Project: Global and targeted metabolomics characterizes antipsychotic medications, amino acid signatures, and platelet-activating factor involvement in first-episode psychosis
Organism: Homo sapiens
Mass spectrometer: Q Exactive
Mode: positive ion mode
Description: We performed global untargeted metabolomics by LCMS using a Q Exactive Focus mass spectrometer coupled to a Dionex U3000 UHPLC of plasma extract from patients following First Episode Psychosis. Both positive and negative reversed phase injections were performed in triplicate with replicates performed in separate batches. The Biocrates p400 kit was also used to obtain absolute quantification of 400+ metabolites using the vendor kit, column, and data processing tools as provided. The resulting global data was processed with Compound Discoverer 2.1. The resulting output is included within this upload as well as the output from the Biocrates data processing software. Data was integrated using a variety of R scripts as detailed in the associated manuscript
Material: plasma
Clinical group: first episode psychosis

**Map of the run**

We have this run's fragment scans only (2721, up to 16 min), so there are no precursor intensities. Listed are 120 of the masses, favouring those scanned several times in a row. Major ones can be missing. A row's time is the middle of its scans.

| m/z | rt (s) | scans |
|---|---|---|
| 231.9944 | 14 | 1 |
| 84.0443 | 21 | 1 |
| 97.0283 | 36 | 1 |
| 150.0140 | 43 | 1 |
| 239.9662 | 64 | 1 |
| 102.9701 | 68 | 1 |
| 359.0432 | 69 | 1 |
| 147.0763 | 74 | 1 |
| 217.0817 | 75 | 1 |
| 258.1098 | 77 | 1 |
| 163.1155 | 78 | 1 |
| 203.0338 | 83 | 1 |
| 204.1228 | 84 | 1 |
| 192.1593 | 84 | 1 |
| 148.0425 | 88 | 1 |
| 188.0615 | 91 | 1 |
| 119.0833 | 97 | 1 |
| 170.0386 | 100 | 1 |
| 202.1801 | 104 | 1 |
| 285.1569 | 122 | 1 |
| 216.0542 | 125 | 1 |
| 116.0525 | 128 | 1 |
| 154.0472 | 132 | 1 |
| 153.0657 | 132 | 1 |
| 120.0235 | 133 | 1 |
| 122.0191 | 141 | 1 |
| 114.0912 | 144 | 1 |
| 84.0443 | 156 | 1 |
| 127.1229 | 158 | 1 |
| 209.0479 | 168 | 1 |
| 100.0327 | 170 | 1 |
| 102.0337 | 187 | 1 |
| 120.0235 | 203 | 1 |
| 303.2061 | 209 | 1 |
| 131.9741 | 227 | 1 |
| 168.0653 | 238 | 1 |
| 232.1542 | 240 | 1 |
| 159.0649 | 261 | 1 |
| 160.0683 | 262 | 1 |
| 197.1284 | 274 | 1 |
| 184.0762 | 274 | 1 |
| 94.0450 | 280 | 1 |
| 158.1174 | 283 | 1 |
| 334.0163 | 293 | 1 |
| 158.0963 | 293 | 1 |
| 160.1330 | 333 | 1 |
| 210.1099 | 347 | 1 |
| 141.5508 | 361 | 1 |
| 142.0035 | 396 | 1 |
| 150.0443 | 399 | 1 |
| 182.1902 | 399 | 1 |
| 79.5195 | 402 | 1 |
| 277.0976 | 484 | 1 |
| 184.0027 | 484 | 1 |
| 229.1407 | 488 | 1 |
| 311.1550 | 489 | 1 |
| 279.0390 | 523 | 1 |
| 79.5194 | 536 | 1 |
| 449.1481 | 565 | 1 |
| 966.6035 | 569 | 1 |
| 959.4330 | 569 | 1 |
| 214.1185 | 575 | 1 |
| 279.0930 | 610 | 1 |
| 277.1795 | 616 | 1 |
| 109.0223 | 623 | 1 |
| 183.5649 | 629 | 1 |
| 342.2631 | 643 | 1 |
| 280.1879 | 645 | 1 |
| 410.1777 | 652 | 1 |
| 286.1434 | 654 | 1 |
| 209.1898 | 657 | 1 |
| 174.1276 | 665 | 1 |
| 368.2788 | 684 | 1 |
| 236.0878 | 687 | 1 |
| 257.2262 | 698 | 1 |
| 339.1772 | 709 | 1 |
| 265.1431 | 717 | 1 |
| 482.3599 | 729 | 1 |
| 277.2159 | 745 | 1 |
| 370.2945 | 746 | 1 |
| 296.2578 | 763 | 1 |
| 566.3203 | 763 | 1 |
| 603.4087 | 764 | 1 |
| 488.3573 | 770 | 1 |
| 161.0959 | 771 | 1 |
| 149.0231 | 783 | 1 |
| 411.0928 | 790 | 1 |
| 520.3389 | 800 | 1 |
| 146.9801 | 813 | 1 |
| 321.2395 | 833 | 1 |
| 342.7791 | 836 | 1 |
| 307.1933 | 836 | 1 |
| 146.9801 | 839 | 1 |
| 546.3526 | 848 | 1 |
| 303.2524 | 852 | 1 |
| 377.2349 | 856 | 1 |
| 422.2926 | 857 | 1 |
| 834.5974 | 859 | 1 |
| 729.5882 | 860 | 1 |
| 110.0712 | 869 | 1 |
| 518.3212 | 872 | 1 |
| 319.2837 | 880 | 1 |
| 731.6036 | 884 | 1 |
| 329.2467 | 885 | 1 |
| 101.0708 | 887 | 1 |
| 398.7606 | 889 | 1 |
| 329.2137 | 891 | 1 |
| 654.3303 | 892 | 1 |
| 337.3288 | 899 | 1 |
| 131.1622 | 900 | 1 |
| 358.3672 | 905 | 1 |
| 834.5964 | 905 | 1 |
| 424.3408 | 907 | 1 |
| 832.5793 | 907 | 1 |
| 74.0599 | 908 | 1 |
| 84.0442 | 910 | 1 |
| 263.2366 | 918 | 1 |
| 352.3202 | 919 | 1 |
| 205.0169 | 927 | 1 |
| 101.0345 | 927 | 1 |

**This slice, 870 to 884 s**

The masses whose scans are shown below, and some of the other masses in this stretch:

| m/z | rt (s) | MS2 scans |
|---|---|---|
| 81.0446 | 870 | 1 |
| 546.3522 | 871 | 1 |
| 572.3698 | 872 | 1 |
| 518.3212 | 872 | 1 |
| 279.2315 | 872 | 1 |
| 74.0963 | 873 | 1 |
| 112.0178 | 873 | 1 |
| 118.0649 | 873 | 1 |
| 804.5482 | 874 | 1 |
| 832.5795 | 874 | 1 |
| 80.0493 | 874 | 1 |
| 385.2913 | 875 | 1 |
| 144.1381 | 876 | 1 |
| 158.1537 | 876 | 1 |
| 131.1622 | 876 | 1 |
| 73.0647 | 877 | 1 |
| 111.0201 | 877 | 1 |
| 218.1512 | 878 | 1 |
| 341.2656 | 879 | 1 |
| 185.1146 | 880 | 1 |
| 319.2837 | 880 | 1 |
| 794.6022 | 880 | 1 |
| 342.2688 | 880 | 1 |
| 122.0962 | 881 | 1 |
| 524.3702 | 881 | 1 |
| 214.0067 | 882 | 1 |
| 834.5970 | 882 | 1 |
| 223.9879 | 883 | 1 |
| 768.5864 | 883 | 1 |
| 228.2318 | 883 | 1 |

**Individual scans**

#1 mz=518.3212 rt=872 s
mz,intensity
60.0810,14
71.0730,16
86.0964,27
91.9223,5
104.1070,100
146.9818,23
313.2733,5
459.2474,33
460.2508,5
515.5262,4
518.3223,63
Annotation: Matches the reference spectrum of LPC 16:0: C24H50NO7P, ion [M+Na]+. Belongs to lysophosphatidylcholine.

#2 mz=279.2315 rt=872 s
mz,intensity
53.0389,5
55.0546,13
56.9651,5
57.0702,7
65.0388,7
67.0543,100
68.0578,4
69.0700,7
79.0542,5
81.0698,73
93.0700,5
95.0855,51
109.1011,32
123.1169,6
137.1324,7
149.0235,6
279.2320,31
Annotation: Composition C18H31O2+; not identified further. Class: Fatty Acyls.

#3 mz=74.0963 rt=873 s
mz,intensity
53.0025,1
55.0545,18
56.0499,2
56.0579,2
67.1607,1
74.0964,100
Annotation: Ion formula probably C4H12N+.

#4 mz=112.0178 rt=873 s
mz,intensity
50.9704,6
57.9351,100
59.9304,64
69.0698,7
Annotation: Reads as inorganic or metal-containing ion.

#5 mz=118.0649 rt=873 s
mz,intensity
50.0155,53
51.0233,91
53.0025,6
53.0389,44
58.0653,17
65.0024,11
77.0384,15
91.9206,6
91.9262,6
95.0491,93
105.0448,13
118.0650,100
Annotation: Composition C8H8N+; not identified further.

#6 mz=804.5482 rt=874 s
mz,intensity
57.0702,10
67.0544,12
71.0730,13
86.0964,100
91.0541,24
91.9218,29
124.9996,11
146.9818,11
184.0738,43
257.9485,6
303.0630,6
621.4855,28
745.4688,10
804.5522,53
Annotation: A weak lead: PC 38:7, C46H78NO8P, [M+H]+. A better scan would help confirm this.

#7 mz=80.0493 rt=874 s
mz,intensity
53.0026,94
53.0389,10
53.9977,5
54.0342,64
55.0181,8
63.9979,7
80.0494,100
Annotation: Losses from the precursor: HCN to 53.0389. Composition C5H6N+; not identified further.

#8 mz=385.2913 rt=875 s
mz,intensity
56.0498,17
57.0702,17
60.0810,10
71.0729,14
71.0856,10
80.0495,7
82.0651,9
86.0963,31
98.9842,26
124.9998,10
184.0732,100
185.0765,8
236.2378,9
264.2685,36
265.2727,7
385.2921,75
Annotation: Fragments with one fitting formula: 86.0963 C5H12N+, 71.0856 C5H11+, 60.0810 C3H10N+, 57.0702 C4H9+, 56.0498 C3H6N+. No confident formula. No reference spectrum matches.

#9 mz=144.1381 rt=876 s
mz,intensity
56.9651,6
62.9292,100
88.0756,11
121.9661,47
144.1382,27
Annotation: Losses from the precursor: C4H8 to 88.0756. Ion formula probably C8H18NO+. The call may need more than this one scan. Much of the strong signal is not assigned to this ion.

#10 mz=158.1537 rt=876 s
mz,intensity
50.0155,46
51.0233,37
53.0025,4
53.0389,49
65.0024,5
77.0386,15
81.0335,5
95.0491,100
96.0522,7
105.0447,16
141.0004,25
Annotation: No confident formula. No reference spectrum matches.

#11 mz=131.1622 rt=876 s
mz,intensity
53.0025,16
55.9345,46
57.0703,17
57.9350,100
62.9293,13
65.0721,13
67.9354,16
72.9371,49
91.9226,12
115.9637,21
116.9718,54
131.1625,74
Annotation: Reads as inorganic or metal-containing ion.

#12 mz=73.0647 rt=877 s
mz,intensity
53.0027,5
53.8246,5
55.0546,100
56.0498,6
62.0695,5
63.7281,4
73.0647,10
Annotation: Losses from the precursor: H2O to 55.0546. Likely formula C4H8O ([M+H]+, ion C4H9O+).
Ranked candidates for C4H8O [M+H]+:
- Butanone, CCC(C)=O 0.23
- 2-methylpropanal, CC(C)C=O 0.13
- Tetrahydrofuran, C1CCOC1 0.07
- 3-Buten-1-ol, C=CCCO 0.06
- Cyclobutanol, OC1CCC1 0.03
- not listed 0.48

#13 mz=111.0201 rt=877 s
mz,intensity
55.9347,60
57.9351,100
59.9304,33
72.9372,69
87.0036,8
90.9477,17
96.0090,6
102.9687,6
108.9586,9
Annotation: Reads as inorganic or metal-containing ion.

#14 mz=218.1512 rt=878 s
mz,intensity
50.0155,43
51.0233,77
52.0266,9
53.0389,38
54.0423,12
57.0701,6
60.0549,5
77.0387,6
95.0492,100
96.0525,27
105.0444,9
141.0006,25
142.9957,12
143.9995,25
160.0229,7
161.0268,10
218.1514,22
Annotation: Fragments with one fitting formula: 95.0492 C6H7O+, 57.0701 C4H9+, 53.0389 C4H5+, 51.0233 C4H3+. No confident formula. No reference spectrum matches.

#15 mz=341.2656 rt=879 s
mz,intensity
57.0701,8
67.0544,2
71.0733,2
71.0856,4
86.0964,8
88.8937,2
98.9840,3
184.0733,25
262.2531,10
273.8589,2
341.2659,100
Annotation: Fragments with one fitting formula: 86.0964 C5H12N+, 71.0856 C5H11+, 67.0544 C5H7+, 57.0701 C4H9+. No confident formula. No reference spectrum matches.

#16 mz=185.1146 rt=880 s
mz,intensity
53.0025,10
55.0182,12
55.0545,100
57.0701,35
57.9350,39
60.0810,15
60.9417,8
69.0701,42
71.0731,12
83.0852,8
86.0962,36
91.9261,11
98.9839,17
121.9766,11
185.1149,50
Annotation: Fragments with one fitting formula: 60.0810 C3H10N+, 57.0701 C4H9+. No confident formula. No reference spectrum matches.

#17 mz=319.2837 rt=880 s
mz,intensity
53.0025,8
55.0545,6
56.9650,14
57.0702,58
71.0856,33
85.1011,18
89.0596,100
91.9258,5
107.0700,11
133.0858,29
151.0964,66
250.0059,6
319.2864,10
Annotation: Triethylene Glycol Monododecyl Ether, C18H38O4, [M+H]+, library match (level 2). SMILES C(CO)OCCOCCOCCCCCCCCCCCC Chain, branch and double-bond positions are not determined.

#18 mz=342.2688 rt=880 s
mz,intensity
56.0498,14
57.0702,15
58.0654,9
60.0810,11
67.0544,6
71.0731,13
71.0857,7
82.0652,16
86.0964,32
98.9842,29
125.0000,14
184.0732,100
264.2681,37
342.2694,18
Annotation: Fragments with one fitting formula: 86.0964 C5H12N+, 82.0652 C5H8N+, 60.0810 C3H10N+, 57.0702 C4H9+, 56.0498 C3H6N+. No confident formula. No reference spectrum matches.

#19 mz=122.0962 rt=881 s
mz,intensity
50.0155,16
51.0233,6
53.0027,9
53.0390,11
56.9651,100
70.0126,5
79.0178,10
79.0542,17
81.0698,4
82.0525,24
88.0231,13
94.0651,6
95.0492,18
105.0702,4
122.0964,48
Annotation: Composition C8H12N+; not identified further. Much of the strong signal is not assigned to this ion.

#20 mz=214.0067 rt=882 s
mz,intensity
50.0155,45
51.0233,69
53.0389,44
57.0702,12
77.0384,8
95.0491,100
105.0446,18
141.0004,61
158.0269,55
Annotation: No confident formula. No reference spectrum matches.

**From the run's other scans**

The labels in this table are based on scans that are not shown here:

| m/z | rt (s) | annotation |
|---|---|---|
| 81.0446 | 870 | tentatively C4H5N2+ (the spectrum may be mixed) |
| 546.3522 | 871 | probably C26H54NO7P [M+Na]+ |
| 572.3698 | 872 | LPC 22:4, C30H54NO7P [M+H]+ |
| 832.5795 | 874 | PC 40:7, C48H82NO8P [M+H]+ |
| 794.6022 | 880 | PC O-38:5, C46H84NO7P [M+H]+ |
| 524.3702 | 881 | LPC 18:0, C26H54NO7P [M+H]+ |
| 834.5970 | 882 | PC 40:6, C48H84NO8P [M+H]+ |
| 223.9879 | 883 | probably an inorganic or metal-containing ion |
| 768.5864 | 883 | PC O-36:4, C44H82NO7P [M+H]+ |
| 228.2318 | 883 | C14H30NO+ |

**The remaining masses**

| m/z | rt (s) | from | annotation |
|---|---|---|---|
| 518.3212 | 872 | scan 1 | putatively LPC 16:0, C24H50NO7P [M+Na]+ |
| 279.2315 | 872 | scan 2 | C18H31O2+ |
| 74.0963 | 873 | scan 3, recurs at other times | tentatively C4H12N+ (perhaps background, or a peak's tail) |
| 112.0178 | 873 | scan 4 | probably an inorganic or metal-containing ion |
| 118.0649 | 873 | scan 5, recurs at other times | C8H8N+ (perhaps background, or a peak's tail) |
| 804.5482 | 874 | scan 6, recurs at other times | tentatively PC 38:7, C46H78NO8P [M+H]+ (perhaps background, or a peak's tail) |
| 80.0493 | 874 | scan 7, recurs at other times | probably C5H6N+ (perhaps background, or a peak's tail) |
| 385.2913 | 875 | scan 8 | unassigned |
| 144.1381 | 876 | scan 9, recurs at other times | tentatively C8H18NO+ (the spectrum may be mixed) (perhaps background, or a peak's tail) |
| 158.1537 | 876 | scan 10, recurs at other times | unassigned (perhaps background, or a peak's tail) |
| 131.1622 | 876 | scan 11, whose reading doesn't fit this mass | unassigned |
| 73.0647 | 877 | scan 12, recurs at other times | probably C4H8O [M+H]+ (perhaps background, or a peak's tail) |
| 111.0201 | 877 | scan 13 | probably an inorganic or metal-containing ion |
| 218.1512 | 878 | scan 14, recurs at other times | unassigned (perhaps background, or a peak's tail) |
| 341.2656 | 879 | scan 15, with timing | probably [M+Na]+ of the molecule that gives 319.2837 (putatively Triethylene Glycol Monododecyl Ether or an isomer), usually a lab contaminant |
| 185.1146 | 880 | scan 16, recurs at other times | unassigned (perhaps background, or a peak's tail) |
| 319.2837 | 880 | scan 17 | putatively Triethylene Glycol Monododecyl Ether or an isomer, C18H38O4 [M+H]+, usually a lab contaminant |
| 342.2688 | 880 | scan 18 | unassigned |
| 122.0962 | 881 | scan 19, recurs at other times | probably C8H12N+ (the spectrum may be mixed) (perhaps background, or a peak's tail) |
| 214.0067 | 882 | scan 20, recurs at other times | unassigned (perhaps background, or a peak's tail) |

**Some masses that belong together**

- At 880 s, 2 masses probably come from one molecule, putatively Triethylene Glycol Monododecyl Ether or an isomer (C18H38O4), usually a lab contaminant: 319.2837 [M+H]+ and 341.2656 [M+Na]+.